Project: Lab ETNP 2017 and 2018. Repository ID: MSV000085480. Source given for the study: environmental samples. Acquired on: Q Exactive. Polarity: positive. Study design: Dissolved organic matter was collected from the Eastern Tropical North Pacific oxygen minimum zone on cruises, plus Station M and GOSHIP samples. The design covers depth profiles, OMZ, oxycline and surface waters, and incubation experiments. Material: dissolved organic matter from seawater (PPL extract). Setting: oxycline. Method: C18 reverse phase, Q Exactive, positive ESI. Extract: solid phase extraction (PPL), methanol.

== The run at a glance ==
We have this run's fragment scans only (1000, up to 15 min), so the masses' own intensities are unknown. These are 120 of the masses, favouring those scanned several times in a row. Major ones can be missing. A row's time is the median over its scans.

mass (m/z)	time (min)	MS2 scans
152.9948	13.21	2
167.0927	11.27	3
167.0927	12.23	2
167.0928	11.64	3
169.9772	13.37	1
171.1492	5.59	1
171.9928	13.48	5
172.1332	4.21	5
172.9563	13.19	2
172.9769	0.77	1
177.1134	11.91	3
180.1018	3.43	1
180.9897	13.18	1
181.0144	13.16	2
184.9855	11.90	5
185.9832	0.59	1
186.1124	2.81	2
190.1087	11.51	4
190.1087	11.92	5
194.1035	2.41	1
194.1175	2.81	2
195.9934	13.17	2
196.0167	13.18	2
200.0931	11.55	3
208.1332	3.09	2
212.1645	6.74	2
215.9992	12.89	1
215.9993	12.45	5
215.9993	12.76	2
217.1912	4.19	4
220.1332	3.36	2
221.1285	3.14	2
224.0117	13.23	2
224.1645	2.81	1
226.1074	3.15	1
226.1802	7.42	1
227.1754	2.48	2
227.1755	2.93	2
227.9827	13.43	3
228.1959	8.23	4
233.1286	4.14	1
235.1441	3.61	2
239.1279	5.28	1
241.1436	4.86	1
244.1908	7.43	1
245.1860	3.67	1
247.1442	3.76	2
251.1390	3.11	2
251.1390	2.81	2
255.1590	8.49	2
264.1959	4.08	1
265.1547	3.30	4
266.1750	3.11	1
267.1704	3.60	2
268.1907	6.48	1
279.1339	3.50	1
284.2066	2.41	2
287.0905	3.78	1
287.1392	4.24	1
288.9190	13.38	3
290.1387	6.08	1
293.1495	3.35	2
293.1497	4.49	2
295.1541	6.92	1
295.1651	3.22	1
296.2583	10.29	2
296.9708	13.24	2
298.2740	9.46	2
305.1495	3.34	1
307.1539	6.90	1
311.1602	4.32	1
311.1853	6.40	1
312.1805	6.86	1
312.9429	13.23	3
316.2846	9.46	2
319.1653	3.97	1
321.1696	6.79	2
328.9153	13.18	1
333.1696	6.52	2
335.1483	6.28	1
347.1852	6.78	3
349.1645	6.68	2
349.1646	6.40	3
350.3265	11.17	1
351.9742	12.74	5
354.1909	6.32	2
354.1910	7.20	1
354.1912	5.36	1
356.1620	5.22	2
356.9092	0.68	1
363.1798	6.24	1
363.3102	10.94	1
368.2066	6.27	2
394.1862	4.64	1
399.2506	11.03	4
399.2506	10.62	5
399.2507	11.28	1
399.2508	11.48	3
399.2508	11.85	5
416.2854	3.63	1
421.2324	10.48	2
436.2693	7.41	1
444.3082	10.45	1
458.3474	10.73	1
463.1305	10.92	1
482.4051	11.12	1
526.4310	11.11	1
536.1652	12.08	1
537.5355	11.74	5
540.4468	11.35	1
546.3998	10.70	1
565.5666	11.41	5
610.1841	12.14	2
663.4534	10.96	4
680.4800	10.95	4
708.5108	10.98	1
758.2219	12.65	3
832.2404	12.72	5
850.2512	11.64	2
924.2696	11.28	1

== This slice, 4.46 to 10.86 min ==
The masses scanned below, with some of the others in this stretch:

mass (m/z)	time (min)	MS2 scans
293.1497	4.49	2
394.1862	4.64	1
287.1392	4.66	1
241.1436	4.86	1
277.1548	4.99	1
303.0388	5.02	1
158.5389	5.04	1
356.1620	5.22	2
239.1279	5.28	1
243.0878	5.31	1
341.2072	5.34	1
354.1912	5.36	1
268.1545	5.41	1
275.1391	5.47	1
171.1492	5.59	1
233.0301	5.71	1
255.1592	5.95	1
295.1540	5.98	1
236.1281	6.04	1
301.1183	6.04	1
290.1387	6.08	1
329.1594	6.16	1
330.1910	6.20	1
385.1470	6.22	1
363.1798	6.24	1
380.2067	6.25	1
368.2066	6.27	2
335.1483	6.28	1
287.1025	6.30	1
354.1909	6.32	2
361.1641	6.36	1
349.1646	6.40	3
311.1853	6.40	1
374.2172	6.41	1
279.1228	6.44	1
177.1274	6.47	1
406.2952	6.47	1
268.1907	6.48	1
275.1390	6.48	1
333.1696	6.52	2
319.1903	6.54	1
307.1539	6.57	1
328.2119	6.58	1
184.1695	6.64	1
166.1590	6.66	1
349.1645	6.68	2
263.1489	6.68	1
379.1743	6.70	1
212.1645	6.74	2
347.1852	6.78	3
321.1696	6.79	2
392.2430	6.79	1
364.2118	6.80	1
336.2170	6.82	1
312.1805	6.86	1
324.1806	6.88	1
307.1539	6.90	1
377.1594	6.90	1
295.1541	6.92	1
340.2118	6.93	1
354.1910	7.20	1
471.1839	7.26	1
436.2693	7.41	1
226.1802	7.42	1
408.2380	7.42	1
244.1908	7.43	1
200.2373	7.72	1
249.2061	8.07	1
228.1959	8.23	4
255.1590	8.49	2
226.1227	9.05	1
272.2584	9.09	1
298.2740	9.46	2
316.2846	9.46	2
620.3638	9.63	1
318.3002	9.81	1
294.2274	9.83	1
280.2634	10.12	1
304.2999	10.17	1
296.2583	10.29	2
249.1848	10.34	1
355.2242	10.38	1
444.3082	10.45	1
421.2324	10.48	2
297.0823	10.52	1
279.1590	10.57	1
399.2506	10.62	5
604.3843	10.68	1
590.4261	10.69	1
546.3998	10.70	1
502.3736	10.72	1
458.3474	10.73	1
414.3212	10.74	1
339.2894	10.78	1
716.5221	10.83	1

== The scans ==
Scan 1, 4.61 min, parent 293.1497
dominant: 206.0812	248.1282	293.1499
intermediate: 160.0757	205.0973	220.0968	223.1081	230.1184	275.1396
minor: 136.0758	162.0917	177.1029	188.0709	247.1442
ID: Ion formula C15H21N2O4+; adduct and structure open. (p = 0.98).
Peak assignments:
293.1499: C15H21N2O4+ precursor
275.1396: C15H19N2O3+ loss of H2O
248.1282: C14H18NO3+ loss of CH3NO
247.1442: C14H19N2O2+ loss of CH2O2
230.1184: C14H16NO2+ loss of CH5NO2
223.1081: C11H15N2O3+ loss of C4H6O
220.0968: C12H14NO3+ loss of C3H7NO
206.0812: C11H12NO3+ loss of C4H9NO
205.0973: C11H13N2O2+ loss of C4H8O2
188.0709: C11H10NO2+ loss of C4H11NO2
177.1029: C10H13N2O+ loss of C5H8O3
162.0917: C10H12NO+ loss of C5H9NO3
160.0757: C10H10NO+ loss of C5H11NO3
136.0758: C8H10NO+ loss of C7H11NO3

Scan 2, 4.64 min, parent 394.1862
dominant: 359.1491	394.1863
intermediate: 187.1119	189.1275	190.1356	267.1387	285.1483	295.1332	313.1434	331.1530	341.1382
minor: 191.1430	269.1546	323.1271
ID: C20H28NO7+; most likely C20H24O7 as [M+NH4]+. No structure assigned. (p = 0.98).
Peak assignments:
394.1863: C20H28NO7+ precursor
359.1491: C20H23O6+ loss of H2O + NH3
341.1382: C20H21O5+ loss of 2 H2O + NH3
331.1530: C19H23O5+ loss of CH5NO2
323.1271: C20H19O4+
313.1434: C19H21O4+
295.1332: C19H19O3+
285.1483: C18H21O3+ loss of C2H7NO4
269.1546: C18H21O2+ loss of C2H7NO5
267.1387: C18H19O2+
191.1430: C13H19O+
190.1356: C13H18O+•
189.1275: C13H17O+
187.1119: C13H15O+

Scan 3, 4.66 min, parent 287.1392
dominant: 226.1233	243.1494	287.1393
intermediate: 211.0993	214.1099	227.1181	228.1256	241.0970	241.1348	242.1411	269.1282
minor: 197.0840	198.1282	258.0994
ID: C16H19N2O3+; most likely C16H18N2O3 as [M+H]+. No structure assigned. (p = 0.95).
Peak assignments:
287.1393: C16H19N2O3+ precursor
269.1282: C16H17N2O2+ loss of H2O
243.1494: C15H19N2O+ loss of CO2
242.1411: C15H18N2O+•
241.0970: C14H13N2O2+ loss of C2H6O
227.1181: C14H15N2O+ loss of C2H4O2
226.1233: C15H16NO+ loss of CH3NO2
214.1099: C13H14N2O+•
198.1282: C14H16N+ loss of C2H3NO3

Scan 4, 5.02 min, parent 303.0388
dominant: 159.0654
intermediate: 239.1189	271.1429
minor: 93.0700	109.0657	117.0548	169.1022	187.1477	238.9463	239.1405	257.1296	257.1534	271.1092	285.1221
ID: Small ions: 159.0654 C7H11O4+. Tentative formulas, best first: C10H12N2O7P+, score 0.11.

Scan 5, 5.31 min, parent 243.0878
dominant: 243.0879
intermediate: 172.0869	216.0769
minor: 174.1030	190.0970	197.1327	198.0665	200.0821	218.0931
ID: Neutral formula C12H10N4O2 ([M+H]+); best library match lumichrome, SMILES Cc1cc2nc3nc(O)nc(O)c3nc2cc1C. Isomers are not excluded. Compound class: Organoheterocyclic compounds > Pteridines and derivatives.
Peak assignments:
243.0879: C12H11N4O2+ precursor
216.0769: C11H10N3O2+ loss of HCN
200.0821: C11H10N3O+ loss of HNCO
198.0665: C11H8N3O+ loss of CH3NO
172.0869: C10H10N3+ loss of C2HNO2

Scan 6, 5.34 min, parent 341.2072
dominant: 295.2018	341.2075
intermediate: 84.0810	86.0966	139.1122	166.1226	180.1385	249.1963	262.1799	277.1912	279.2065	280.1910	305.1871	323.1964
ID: C17H29N2O5+; most likely C17H28N2O5 as [M+H]+. No structure assigned. (p = 0.81).
Peak assignments:
341.2075: C17H29N2O5+ precursor
323.1964: C17H27N2O4+ loss of H2O
305.1871: C17H25N2O3+ loss of 2 H2O
295.2018: C16H27N2O3+ loss of CH2O2
280.1910: C16H26NO3+ loss of CH3NO2
279.2065: C16H27N2O2+ loss of CH2O3
277.1912: C16H25N2O2+ loss of CH2O2 + H2O
262.1799: C16H24NO2+ loss of CH5NO3
249.1963: C15H25N2O+ loss of C2H4O4
180.1385: C11H18NO+ loss of C6H11NO4
166.1226: C10H16NO+ loss of C7H13NO4
139.1122: C9H15O+
86.0966: C5H12N+
84.0810: C5H10N+

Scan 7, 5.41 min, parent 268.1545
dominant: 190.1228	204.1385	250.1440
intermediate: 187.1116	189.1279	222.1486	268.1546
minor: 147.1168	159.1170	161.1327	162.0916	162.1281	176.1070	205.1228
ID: C14H22NO4+; most likely C14H21NO4 as [M+H]+. No structure assigned. (p = 0.82).
Peak assignments:
268.1546: C14H22NO4+ precursor
250.1440: C14H20NO3+ loss of H2O
222.1486: C13H20NO2+ loss of CH2O2
204.1385: C13H18NO+ loss of CH2O2 + H2O
190.1228: C12H16NO+ loss of C2H6O3
189.1279: C13H17O+ loss of CH5NO3
187.1116: C13H15O+
159.1170: C12H15+ loss of C2H7NO4

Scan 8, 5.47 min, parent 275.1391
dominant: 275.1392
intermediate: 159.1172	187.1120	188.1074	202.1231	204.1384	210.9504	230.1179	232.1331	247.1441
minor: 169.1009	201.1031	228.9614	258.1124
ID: C15H19N2O3+; most likely C15H18N2O3 as [M+H]+. No structure assigned. (p = 0.77).
Peak assignments:
275.1392: C15H19N2O3+ precursor
258.1124: C15H16NO3+ loss of NH3
247.1441: C14H19N2O2+ loss of CO
232.1331: C14H18NO2+ loss of HNCO
230.1179: C14H16NO2+ loss of CH3NO
204.1384: C13H18NO+ loss of C2HNO2
202.1231: C13H16NO+ loss of C2H3NO2
201.1031: C12H13N2O+ loss of C3H6O2
188.1074: C12H14NO+ loss of C3H5NO2
187.1120: C13H15O+ loss of C2H4N2O2
169.1009: C13H13+ loss of C2H6N2O3
159.1172: C12H15+ loss of C3H4N2O3

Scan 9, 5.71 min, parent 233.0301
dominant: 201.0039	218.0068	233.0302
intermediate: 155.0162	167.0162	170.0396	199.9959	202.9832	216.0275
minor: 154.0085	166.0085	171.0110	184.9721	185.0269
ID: C9H13O3S2+; most likely C9H12O3S2 as [M+H]+. No structure assigned. (p = 0.93).
Peak assignments:
233.0302: C9H13O3S2+ precursor
218.0068: C8H10O3S2+•
216.0275: C9H12O2S2+•
202.9832: C7H7O3S2+ loss of C2H6
201.0039: C8H9O2S2+ loss of CH4O
199.9959: C8H8O2S2+•
185.0269: C8H9O3S+ loss of CH4S
170.0396: C8H10O2S+•
167.0162: C8H7O2S+
155.0162: C7H7O2S+ loss of C2H6OS

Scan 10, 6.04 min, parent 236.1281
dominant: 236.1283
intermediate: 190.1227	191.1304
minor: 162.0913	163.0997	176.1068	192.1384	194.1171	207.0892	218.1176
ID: C13H18NO3+; most likely C13H17NO3 as [M+H]+. No structure assigned. (p = 0.85).
Peak assignments:
236.1283: C13H18NO3+ precursor
218.1176: C13H16NO2+ loss of H2O
194.1171: C11H16NO2+ loss of C2H2O
192.1384: C12H18NO+ loss of CO2
191.1304: C12H17NO+•
190.1227: C12H16NO+ loss of CH2O2
176.1068: C11H14NO+ loss of C2H4O2
163.0997: C10H13NO+•

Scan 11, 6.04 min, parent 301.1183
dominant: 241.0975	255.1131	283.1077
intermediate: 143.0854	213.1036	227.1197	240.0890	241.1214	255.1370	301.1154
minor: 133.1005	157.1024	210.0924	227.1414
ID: C16H17N2O4+; most likely C16H16N2O4 as [M+H]+. No structure assigned. (p = 0.84).
Ranked candidates for C16H16N2O4 [M+H]+:
C=CC1=C(C)C(=CC2=C(C)C(=CCC(=O)O)C(=O)N2)NC1=O (in silico) 0.05
C=CC1=C(C)C(=O)NC1=CC1=C(C)C(=CCC(=O)O)C(=O)N1 (in silico) 0.05
other 0.90
Peak assignments:
301.1154: C16H17N2O4+ precursor
283.1077: C16H15N2O3+ loss of H2O
255.1131: C15H15N2O2+ loss of CH2O2
241.0975: C14H13N2O2+ loss of C2H4O2
240.0890: C14H12N2O2+•
143.0854: C11H11+ loss of C5H6N2O4

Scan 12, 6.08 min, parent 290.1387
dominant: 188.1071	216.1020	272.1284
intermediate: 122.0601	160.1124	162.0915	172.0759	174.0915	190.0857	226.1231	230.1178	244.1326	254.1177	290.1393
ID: C16H20NO4+; most likely C16H19NO4 as [M+H]+. No structure assigned. (p = 0.85).
Peak assignments:
290.1393: C16H20NO4+ precursor
272.1284: C16H18NO3+ loss of H2O
254.1177: C16H16NO2+ loss of 2 H2O
244.1326: C15H18NO2+ loss of CH2O2
230.1178: C14H16NO2+ loss of C2H4O2
226.1231: C15H16NO+ loss of CH2O2 + H2O
216.1020: C13H14NO2+ loss of C3H6O2
190.0857: C11H12NO2+ loss of C5H8O2
188.1071: C12H14NO+ loss of C4H6O3
174.0915: C11H12NO+ loss of C5H8O3
172.0759: C11H10NO+ loss of C5H10O3
162.0915: C10H12NO+ loss of C6H8O3
160.1124: C11H14N+ loss of C5H6O4
122.0601: C7H8NO+ loss of C9H12O3

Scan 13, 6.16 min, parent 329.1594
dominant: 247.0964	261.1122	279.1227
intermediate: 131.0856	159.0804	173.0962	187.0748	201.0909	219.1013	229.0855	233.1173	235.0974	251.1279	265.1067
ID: C16H25O7+; most likely C16H24O7 as [M+H]+. No structure assigned. (p = 0.98).
Peak assignments:
279.1227: C15H19O5+
265.1067: C14H17O5+
261.1122: C15H17O4+
251.1279: C14H19O4+ loss of C2H6O3
247.0964: C14H15O4+
235.0974: C13H15O4+
233.1173: C14H17O3+
229.0855: C14H13O3+
219.1013: C13H15O3+
201.0909: C13H13O2+
173.0962: C12H13O+
159.0804: C11H11O+
131.0856: C10H11+ loss of C6H14O7

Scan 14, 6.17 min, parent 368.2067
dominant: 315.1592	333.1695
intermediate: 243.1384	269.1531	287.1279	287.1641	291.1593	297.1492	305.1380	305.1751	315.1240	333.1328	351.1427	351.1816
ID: C19H30NO6+; most likely C19H26O6 as [M+NH4]+. No structure assigned. (p = 0.95).
Peak assignments:
351.1816: C19H27O6+ loss of NH3
333.1695: C19H25O5+ loss of H2O + NH3
315.1592: C19H23O4+ loss of 2 H2O + NH3
305.1751: C18H25O4+ loss of CH5NO2
305.1380: C17H21O5+
297.1492: C19H21O3+
291.1593: C17H23O4+ loss of C2H7NO2
287.1641: C18H23O3+
287.1279: C17H19O4+
269.1531: C18H21O2+
243.1384: C16H19O2+

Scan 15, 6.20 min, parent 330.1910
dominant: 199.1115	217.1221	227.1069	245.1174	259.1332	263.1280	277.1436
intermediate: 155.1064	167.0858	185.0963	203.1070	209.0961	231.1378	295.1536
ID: C16H28NO6+; most likely C16H24O6 as [M+NH4]+. No structure assigned. (p = 1.00).
Peak assignments:
295.1536: C16H23O5+ loss of H2O + NH3
277.1436: C16H21O4+ loss of 2 H2O + NH3
263.1280: C15H19O4+
259.1332: C16H19O3+
245.1174: C15H17O3+
231.1378: C15H19O2+
227.1069: C15H15O2+
217.1221: C14H17O2+
203.1070: C13H15O2+
199.1115: C14H15O+
185.0963: C13H13O+
167.0858: C13H11+
155.1064: C9H15O2+ loss of C7H13NO4

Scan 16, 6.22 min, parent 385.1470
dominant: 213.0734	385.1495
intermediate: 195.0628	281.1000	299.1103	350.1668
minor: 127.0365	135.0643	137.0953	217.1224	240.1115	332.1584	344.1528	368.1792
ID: Tentatively CC(O)CC(=O)OC(C)CC(=O)OC(C)CC(=O)OC(C)CC(=O)O (C16H26O9, [M+Na]+). (p = 0.61). Likely class: Carboxylic acids and derivatives.
Ranked candidates for C16H26O9 [M+Na]+:
CC(O)CC(=O)OC(C)CC(=O)OC(C)CC(=O)OC(C)CC(=O)O 0.61
other 0.39
Peak assignments:
385.1495: C16H26NaO9+ precursor
299.1103: C12H20NaO7+ loss of C4H6O2
281.1000: C12H18NaO6+ loss of C4H8O3
217.1224: C14H17O2+
213.0734: C8H14NaO5+ loss of C8H12O4
195.0628: C8H12NaO4+ loss of C8H14O5
137.0953: C9H13O+
135.0643: C5H11O4+
127.0365: C4H8NaO3+

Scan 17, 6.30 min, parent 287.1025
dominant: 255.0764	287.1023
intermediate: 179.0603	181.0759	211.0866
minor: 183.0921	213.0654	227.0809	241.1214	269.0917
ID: C15H15N2O4+; most likely C15H14N2O4 as [M+H]+. No structure assigned. (p = 0.91). Likely class: Harmala alkaloids.
Ranked candidates for C15H14N2O4 [M+H]+:
COC(OC)c1nc(C(=O)O)cc2c1[nH]c1ccccc12 (in silico) 0.19
other 0.81
Peak assignments:
287.1023: C15H15N2O4+ precursor
255.0764: C14H11N2O3+ loss of CH4O
211.0866: C13H11N2O+ loss of C2H4O3
181.0759: C12H9N2+ loss of C3H6O4
179.0603: C12H7N2+ loss of C3H8O4

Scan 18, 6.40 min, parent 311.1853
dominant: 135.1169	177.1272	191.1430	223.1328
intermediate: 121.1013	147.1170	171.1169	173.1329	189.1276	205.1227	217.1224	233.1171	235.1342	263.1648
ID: C17H27O5+; most likely C17H26O5 as [M+H]+. No structure assigned. (p = 0.83).
Peak assignments:
263.1648: C16H23O3+ loss of CH4O2
233.1171: C14H17O3+
223.1328: C13H19O3+ loss of C4H8O2
217.1224: C14H17O2+
205.1227: C13H17O2+ loss of C4H10O3
191.1430: C13H19O+ loss of C4H8O4
189.1276: C13H17O+ loss of C4H10O4
177.1272: C12H17O+ loss of C5H10O4
173.1329: C13H17+ loss of C4H10O5
171.1169: C13H15+
147.1170: C11H15+ loss of C6H12O5
135.1169: C10H15+ loss of C7H12O5
121.1013: C9H13+ loss of C8H14O5

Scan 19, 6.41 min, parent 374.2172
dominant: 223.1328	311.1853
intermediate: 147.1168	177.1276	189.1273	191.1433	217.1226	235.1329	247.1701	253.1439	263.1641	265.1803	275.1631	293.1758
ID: C18H32NO7+; most likely C18H28O7 as [M+NH4]+. No structure assigned. (p = 0.96).
Peak assignments:
311.1853: C17H27O5+ loss of CH5NO2
293.1758: C17H25O4+
265.1803: C16H25O3+ loss of C2H7NO4
263.1641: C16H23O3+
253.1439: C14H21O4+ loss of C4H11NO3
247.1701: C16H23O2+
223.1328: C13H19O3+ loss of C5H13NO4
191.1433: C13H19O+ loss of C5H13NO6
189.1273: C13H17O+
177.1276: C12H17O+ loss of C6H15NO6
147.1168: C11H15+

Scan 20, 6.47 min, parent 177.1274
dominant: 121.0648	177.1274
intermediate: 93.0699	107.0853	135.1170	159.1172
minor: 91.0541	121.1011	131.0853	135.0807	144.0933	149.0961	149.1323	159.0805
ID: Ion formula C12H17O+; adduct and structure open. (p = 1.00).
Peak assignments:
177.1274: C12H17O+ precursor
159.1172: C12H15+ loss of H2O
149.1323: C11H17+ loss of CO
149.0961: C10H13O+ loss of C2H4
135.1170: C10H15+ loss of C2H2O
135.0807: C9H11O+ loss of C3H6
131.0853: C10H11+ loss of C2H6O
121.1011: C9H13+ loss of C3H4O
121.0648: C8H9O+ loss of C4H8
107.0853: C8H11+ loss of C4H6O
93.0699: C7H9+ loss of C5H8O
91.0541: C7H7+ loss of C5H10O

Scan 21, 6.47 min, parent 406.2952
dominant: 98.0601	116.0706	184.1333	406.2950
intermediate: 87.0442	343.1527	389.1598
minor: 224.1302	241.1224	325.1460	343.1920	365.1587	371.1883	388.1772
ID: Ion formula C24H40NO4+; adduct and structure open. (p = 0.96).
Peak assignments:
406.2950: C24H40NO4+ precursor
184.1333: C10H18NO2+
116.0706: C5H10NO2+
98.0601: C5H8NO+
87.0442: C4H7O2+

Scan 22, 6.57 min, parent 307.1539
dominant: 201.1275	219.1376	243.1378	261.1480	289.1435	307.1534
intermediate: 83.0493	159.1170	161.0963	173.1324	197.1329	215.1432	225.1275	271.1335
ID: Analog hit: a known compound | CC1C(=O)OC2C1CCC1(C)C(=O)C(=O)C(O)C(C)C21 | [M+H]+ | delta +26.0157 | +C2H2. Likely C17H22O5, observed as [M+H]+. Treat the relationship as a lead only.
Peak assignments:
307.1534: C17H23O5+ precursor
289.1435: C17H21O4+ loss of H2O
271.1335: C17H19O3+ loss of 2 H2O
261.1480: C16H21O3+ loss of CH2O2
243.1378: C16H19O2+ loss of CH2O2 + H2O
225.1275: C16H17O+
215.1432: C15H19O+ loss of C2H4O4
201.1275: C14H17O+ loss of C3H6O4
197.1329: C15H17+ loss of C2H6O5
173.1324: C13H17+ loss of C4H6O5
161.0963: C11H13O+ loss of C6H10O4
159.1170: C12H15+ loss of C5H8O5
83.0493: C5H7O+

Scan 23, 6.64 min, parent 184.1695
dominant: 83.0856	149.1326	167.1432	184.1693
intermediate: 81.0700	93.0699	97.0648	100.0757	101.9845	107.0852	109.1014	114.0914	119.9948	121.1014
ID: Ion formula C11H22NO+; adduct and structure open. (p = 1.00).
Peak assignments:
184.1693: C11H22NO+ precursor
167.1432: C11H19O+ loss of NH3
149.1326: C11H17+ loss of H2O + NH3
121.1014: C9H13+
114.0914: C6H12NO+ loss of C5H10
109.1014: C8H13+ loss of C3H9NO
107.0852: C8H11+
100.0757: C5H10NO+ loss of C6H12
97.0648: C6H9O+ loss of C5H13N
93.0699: C7H9+
83.0856: C6H11+ loss of C5H11NO
81.0700: C6H9+ loss of C5H13NO

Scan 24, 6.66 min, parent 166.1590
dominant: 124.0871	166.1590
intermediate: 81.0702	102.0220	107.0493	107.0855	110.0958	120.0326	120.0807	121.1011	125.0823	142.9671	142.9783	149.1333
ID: Best ion formula, uncertain: C11H20N+. May be an in-source fragment.

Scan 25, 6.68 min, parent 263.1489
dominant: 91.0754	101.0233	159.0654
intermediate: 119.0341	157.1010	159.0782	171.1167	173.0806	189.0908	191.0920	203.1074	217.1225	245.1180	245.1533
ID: C12H23O6+; most likely C12H22O6 as [M+H]+. No structure assigned. (p = 0.94).
Ranked candidates for C12H22O6 [M+H]+:
bis(2-methoxypropyl) butanedioate, COC(C)COC(=O)CCC(=O)OCC(C)OC 0.09
bis(3-methoxypropyl) butanedioate, COCCCOC(=O)CCC(=O)OCCCOC (in silico) 0.06
bis(1-methoxypropan-2-yl) butanedioate, COCC(C)OC(=O)CCC(=O)OC(C)COC (in silico) 0.03
other 0.82
Peak assignments:
191.0920: C8H15O5+ loss of C4H8O
173.0806: C8H13O4+ loss of C4H10O2
159.0654: C7H11O4+ loss of C5H12O2
119.0341: C4H7O4+ loss of C8H16O2
101.0233: C4H5O3+ loss of C8H18O3
91.0754: C4H11O2+ loss of C8H12O4

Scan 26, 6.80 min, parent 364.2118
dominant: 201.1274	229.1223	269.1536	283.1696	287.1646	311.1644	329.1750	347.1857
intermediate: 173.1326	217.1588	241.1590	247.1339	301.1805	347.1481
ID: C20H30NO5+; most likely C20H26O5 as [M+NH4]+. No structure assigned. (p = 0.99).
Peak assignments:
347.1857: C20H27O5+ loss of NH3
329.1750: C20H25O4+ loss of H2O + NH3
311.1644: C20H23O3+ loss of 2 H2O + NH3
301.1805: C19H25O3+ loss of CH5NO2
287.1646: C18H23O3+ loss of C2H7NO2
283.1696: C19H23O2+
269.1536: C18H21O2+
247.1339: C15H19O3+ loss of C5H11NO2
241.1590: C17H21O+ loss of C3H9NO4
229.1223: C15H17O2+ loss of C5H13NO3
217.1588: C15H21O+ loss of C5H9NO4
201.1274: C14H17O+ loss of C6H13NO4
173.1326: C13H17+ loss of C7H13NO5

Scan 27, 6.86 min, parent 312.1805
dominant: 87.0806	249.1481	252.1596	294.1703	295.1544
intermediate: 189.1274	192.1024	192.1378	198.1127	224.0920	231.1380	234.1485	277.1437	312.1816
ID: Ion formula C16H26NO5+; adduct and structure open. (p = 0.99).
Peak assignments:
312.1816: C16H26NO5+ precursor
295.1544: C16H23O5+ loss of NH3
294.1703: C16H24NO4+ loss of H2O
277.1437: C16H21O4+ loss of H2O + NH3
252.1596: C14H22NO3+ loss of C2H4O2
249.1481: C15H21O3+ loss of CH5NO2
234.1485: C14H20NO2+ loss of C2H6O3
231.1380: C15H19O2+
224.0920: C11H14NO4+ loss of C5H12O
198.1127: C10H16NO3+ loss of C6H10O2
192.1378: C12H18NO+ loss of C4H8O4
192.1024: C11H14NO2+ loss of C5H12O3
189.1274: C13H17O+ loss of C3H9NO4
87.0806: C5H11O+

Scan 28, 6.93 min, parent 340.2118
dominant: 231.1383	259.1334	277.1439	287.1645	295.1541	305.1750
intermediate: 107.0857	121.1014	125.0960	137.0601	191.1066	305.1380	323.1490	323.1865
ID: Ion formula C18H30NO5+; adduct and structure open. (p = 1.00).
Peak assignments:
323.1865: C18H27O5+ loss of NH3
305.1750: C18H25O4+ loss of H2O + NH3
295.1541: C16H23O5+ loss of C2H7N
287.1645: C18H23O3+ loss of 2 H2O + NH3
277.1439: C16H21O4+
259.1334: C16H19O3+
231.1383: C15H19O2+
191.1066: C12H15O2+ loss of C6H15NO3
137.0601: C8H9O2+
125.0960: C8H13O+
121.1014: C9H13+
107.0857: C8H11+

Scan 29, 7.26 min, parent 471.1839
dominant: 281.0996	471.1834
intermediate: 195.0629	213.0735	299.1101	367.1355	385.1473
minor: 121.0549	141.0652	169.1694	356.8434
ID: Tentatively CC(O)CC(=O)OC(C)CC(=O)OC(C)CC(=O)OC(C)CC(=O)OC(C)CC(=O)O (C20H32O11, [M+Na]+). (p = 0.66). Likely class: Carboxylic acids and derivatives.
Ranked candidates for C20H32O11 [M+Na]+:
CC(O)CC(=O)OC(C)CC(=O)OC(C)CC(=O)OC(C)CC(=O)OC(C)CC(=O)O 0.66
other 0.34
Peak assignments:
471.1834: C20H32NaO11+ precursor
385.1473: C16H26NaO9+ loss of C4H6O2
367.1355: C16H24NaO8+ loss of C4H8O3
299.1101: C12H20NaO7+ loss of C8H12O4
281.0996: C12H18NaO6+ loss of C8H14O5
213.0735: C8H14NaO5+
195.0629: C8H12NaO4+

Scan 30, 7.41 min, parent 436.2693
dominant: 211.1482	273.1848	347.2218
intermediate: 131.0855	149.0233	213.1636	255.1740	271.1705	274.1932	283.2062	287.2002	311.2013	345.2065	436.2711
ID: Best ion formula, uncertain: C24H38NO6+. (p = 0.79).
Peak assignments:
436.2711: C24H38NO6+ precursor
347.2218: C21H31O4+ loss of C3H7NO2
345.2065: C21H29O4+ loss of C3H9NO2
311.2013: C21H27O2+
287.2002: C19H27O2+ loss of C5H11NO4
283.2062: C20H27O+ loss of C4H11NO5
273.1848: C18H25O2+ loss of C6H13NO4
271.1705: C18H23O2+ loss of C6H15NO4
255.1740: C18H23O+ loss of C6H15NO5
213.1636: C16H21+
211.1482: C16H19+
149.0233: C8H5O3+
131.0855: C10H11+

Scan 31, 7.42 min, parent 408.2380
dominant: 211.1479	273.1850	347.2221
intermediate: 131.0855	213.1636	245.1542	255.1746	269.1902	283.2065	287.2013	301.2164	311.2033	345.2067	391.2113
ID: Ion formula C22H34NO6+; adduct and structure open. (p = 0.97).
Peak assignments:
391.2113: C22H31O6+ loss of NH3
347.2221: C21H31O4+ loss of CH3NO2
345.2067: C21H29O4+ loss of CH5NO2
301.2164: C20H29O2+ loss of C2H5NO4
287.2013: C19H27O2+ loss of C3H7NO4
283.2065: C20H27O+ loss of C2H7NO5
273.1850: C18H25O2+ loss of C4H9NO4
269.1902: C19H25O+ loss of C3H9NO5
255.1746: C18H23O+ loss of C4H11NO5
245.1542: C16H21O2+ loss of C6H13NO4
213.1636: C16H21+ loss of C6H13NO6
211.1479: C16H19+ loss of C6H15NO6
131.0855: C10H11+

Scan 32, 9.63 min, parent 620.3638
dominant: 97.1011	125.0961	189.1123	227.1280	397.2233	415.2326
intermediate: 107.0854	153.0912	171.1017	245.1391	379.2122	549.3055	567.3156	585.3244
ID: Best ion formula, uncertain: C30H54NO12+.
Peak assignments:
567.3156: C30H47O10+ loss of 2 H2O + NH3
549.3055: C30H45O9+
415.2326: C21H35O8+
397.2233: C21H33O7+
245.1391: C12H21O5+
227.1280: C12H19O4+
189.1123: C9H17O4+
171.1017: C9H15O3+
153.0912: C9H13O2+
125.0961: C8H13O+
107.0854: C8H11+
97.1011: C7H13+

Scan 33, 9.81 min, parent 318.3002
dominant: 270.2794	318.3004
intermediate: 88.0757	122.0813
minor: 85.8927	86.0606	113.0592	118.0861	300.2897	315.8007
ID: Ion formula C18H40NO3+; adduct and structure open. (p = 0.99).
Ranked candidates for C18H39NO3 [M+H]+:
N,N-bis(2-hydroxyethyl)tetradecan-1-amine oxide, CCCCCCCCCCCCCC[N+]([O-])(CCO)CCO 0.27
other 0.73
Peak assignments:
318.3004: C18H40NO3+ precursor
300.2897: C18H38NO2+ loss of H2O
270.2794: C17H36NO+ loss of CH4O2
122.0813: C4H12NO3+ loss of C14H28
118.0861: C5H12NO2+
113.0592: C6H9O2+
88.0757: C4H10NO+

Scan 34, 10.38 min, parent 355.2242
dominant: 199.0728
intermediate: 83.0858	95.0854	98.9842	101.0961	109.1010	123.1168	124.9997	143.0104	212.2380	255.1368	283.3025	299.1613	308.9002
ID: C16H36O6P+; most likely C16H35O6P as [M+H]+. No structure assigned. (p = 0.97). Likely class: Organic phosphoric acids and derivatives.
Ranked candidates for C16H35O6P [M+H]+:
CCCCOCCOP(=O)(OCCCC)OCCOCCCC (in silico) 0.22
other 0.78
Peak assignments:
299.1613: C12H28O6P+ loss of C4H8
255.1368: C10H24O5P+ loss of C6H12O
199.0728: C6H16O5P+ loss of C10H20O
143.0104: C2H8O5P+
124.9997: C2H6O4P+
123.1168: C9H15+
109.1010: C8H13+
101.0961: C6H13O+
98.9842: H4O4P+
95.0854: C7H11+
83.0858: C6H11+

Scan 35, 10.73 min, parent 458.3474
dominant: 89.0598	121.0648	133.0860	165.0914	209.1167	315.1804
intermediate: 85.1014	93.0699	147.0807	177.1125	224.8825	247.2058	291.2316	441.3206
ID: Ion formula C25H48NO6+; adduct and structure open. (p = 1.00). Likely class: Benzene and substituted derivatives.
Peak assignments:
441.3206: C25H45O6+ loss of NH3
315.1804: C16H27O6+ loss of C9H21N
247.2058: C17H27O+
209.1167: C12H17O3+
165.0914: C10H13O2+
147.0807: C10H11O+
121.0648: C8H9O+
93.0699: C7H9+
85.1014: C6H13+

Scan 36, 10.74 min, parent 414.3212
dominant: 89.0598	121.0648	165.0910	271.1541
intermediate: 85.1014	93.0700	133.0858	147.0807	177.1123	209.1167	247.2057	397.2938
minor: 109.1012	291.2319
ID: Ion formula C23H44NO5+; adduct and structure open. (p = 1.00).
Peak assignments:
397.2938: C23H41O5+ loss of NH3
271.1541: C14H23O5+ loss of C9H21N
209.1167: C12H17O3+
165.0910: C10H13O2+
147.0807: C10H11O+
121.0648: C8H9O+
93.0700: C7H9+
85.1014: C6H13+

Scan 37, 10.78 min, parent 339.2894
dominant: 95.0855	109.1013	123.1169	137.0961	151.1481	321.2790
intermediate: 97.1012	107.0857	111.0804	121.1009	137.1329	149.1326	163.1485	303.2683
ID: Ion formula C21H39O3+; adduct and structure open. (p = 0.99).
Peak assignments:
321.2790: C21H37O2+ loss of H2O
303.2683: C21H35O+ loss of 2 H2O
163.1485: C12H19+ loss of C9H20O3
151.1481: C11H19+ loss of C10H20O3
149.1326: C11H17+ loss of C10H22O3
137.1329: C10H17+
137.0961: C9H13O+
123.1169: C9H15+
121.1009: C9H13+
111.0804: C7H11O+
109.1013: C8H13+
107.0857: C8H11+
97.1012: C7H13+
95.0855: C7H11+

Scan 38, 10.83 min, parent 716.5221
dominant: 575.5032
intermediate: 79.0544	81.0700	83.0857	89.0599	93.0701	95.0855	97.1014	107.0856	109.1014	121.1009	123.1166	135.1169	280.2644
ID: Level 3: PE 34:2 | C39H74NO8P | [M+H]+.
Peak assignments:
575.5032: C37H67O4+ loss of C2H8NO4P
280.2644: C18H34NO+
135.1169: C10H15+
123.1166: C9H15+
121.1009: C9H13+
109.1014: C8H13+
107.0856: C8H11+
97.1014: C7H13+
95.0855: C7H11+
93.0701: C7H9+
83.0857: C6H11+
81.0700: C6H9+
79.0544: C6H7+

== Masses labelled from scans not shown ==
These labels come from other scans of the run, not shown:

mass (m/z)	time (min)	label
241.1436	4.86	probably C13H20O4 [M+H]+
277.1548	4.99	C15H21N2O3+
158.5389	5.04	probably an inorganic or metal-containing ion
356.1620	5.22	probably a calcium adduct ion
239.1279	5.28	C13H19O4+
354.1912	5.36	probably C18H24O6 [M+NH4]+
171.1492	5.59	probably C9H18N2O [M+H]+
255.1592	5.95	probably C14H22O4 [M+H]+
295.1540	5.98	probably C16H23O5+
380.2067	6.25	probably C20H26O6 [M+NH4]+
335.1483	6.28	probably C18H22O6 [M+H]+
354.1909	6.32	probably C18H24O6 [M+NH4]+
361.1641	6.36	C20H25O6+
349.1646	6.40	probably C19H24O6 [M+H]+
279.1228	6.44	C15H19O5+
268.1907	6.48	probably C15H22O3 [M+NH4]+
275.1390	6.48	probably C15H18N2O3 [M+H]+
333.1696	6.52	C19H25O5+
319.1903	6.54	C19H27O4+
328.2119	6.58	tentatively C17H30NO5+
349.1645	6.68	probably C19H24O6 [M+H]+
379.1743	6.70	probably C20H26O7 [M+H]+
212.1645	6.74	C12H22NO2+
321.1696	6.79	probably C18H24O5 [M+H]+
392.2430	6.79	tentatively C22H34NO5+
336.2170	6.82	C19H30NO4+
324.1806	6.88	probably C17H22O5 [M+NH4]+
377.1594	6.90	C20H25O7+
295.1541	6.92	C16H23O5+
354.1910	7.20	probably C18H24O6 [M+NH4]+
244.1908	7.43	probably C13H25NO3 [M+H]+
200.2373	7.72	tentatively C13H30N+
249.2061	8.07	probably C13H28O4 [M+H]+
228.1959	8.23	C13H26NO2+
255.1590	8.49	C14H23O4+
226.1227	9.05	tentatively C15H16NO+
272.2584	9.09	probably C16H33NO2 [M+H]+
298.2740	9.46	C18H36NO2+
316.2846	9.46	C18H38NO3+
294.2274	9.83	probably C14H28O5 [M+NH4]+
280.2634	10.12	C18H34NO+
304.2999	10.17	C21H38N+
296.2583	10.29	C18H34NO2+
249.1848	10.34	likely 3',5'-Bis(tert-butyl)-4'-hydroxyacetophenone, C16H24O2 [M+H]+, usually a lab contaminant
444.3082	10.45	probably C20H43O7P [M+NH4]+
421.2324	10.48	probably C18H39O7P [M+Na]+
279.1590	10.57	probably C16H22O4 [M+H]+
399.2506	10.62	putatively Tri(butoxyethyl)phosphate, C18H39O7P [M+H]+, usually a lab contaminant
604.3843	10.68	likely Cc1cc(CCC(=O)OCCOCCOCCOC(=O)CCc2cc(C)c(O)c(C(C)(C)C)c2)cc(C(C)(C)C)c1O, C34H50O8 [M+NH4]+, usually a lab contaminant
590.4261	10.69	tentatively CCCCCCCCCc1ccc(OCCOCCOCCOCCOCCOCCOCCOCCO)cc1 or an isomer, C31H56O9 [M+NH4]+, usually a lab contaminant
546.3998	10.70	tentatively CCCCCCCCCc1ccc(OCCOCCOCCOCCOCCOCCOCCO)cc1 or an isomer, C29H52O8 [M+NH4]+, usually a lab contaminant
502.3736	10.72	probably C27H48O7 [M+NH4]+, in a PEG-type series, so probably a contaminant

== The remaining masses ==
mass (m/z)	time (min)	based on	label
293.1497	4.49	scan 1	C15H21N2O4+
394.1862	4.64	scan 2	probably C20H24O7 [M+NH4]+
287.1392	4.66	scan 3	probably C16H18N2O3 [M+H]+
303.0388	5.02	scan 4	unlabelled
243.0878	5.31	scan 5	putatively lumichrome, C12H10N4O2 [M+H]+
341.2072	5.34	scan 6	probably C17H28N2O5 [M+H]+
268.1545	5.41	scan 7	probably C14H21NO4 [M+H]+
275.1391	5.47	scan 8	probably C15H18N2O3 [M+H]+
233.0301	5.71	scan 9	probably C9H12O3S2 [M+H]+
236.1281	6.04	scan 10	probably C13H17NO3 [M+H]+
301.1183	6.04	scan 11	probably C16H16N2O4 [M+H]+
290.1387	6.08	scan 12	probably C16H19NO4 [M+H]+
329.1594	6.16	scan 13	probably C16H24O7 [M+H]+
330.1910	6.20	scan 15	probably C16H24O6 [M+NH4]+
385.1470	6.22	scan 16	tentatively CC(O)CC(=O)OC(C)CC(=O)OC(C)CC(=O)OC(C)CC(=O)O, C16H26O9 [M+Na]+
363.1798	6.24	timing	probably [M+H]+ of the molecule that gives 380.2067 (C20H26O6)
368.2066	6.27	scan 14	probably C19H26O6 [M+NH4]+
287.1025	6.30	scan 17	probably C15H14N2O4 [M+H]+
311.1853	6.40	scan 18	probably C17H26O5 [M+H]+
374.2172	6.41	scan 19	probably C18H28O7 [M+NH4]+
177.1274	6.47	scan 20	C12H17O+
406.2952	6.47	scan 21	C24H40NO4+
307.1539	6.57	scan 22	probably C17H22O5 [M+H]+
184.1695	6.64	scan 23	C11H22NO+
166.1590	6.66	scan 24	tentatively C11H20N+
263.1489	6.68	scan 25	probably C12H22O6 [M+H]+
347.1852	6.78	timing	probably [M+H]+ of the molecule that gives 364.2118 (C20H26O5)
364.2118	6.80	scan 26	probably C20H26O5 [M+NH4]+
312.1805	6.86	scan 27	C16H26NO5+
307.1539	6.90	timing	probably [M+H]+ of the molecule that gives 324.1806 (C17H22O5)
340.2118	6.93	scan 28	C18H30NO5+
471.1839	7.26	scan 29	tentatively CC(O)CC(=O)OC(C)CC(=O)OC(C)CC(=O)OC(C)CC(=O)OC(C)CC(=O)O, C20H32O11 [M+Na]+
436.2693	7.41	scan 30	tentatively C24H38NO6+
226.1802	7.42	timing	probably [M+H-H2O]+ of the molecule that gives 244.1908 (C13H25NO3)
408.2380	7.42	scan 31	C22H34NO6+
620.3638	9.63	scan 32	tentatively C30H54NO12+
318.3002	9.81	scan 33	C18H40NO3+
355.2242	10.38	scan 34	probably C16H35O6P [M+H]+
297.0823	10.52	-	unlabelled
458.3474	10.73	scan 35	C25H48NO6+, in a PEG-type series, so probably a contaminant
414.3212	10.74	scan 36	C23H44NO5+, in a PEG-type series, so probably a contaminant
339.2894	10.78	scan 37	C21H39O3+
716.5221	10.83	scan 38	PE 34:2, C39H74NO8P [M+H]+

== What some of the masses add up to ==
- At 6.25 min, 2 masses probably come from one molecule, C20H26O6: 380.2067 [M+NH4]+ and 363.1798 [M+H]+.
- At 6.80 min, 2 masses probably come from one molecule, C20H26O5: 364.2118 [M+NH4]+ and 347.1852 [M+H]+.
- At 6.88 min, 2 masses probably come from one molecule, C17H22O5: 324.1806 [M+NH4]+ and 307.1539 [M+H]+.
- At 7.43 min, 2 masses probably come from one molecule, C13H25NO3: 244.1908 [M+H]+ and 226.1802 [M+H-H2O]+.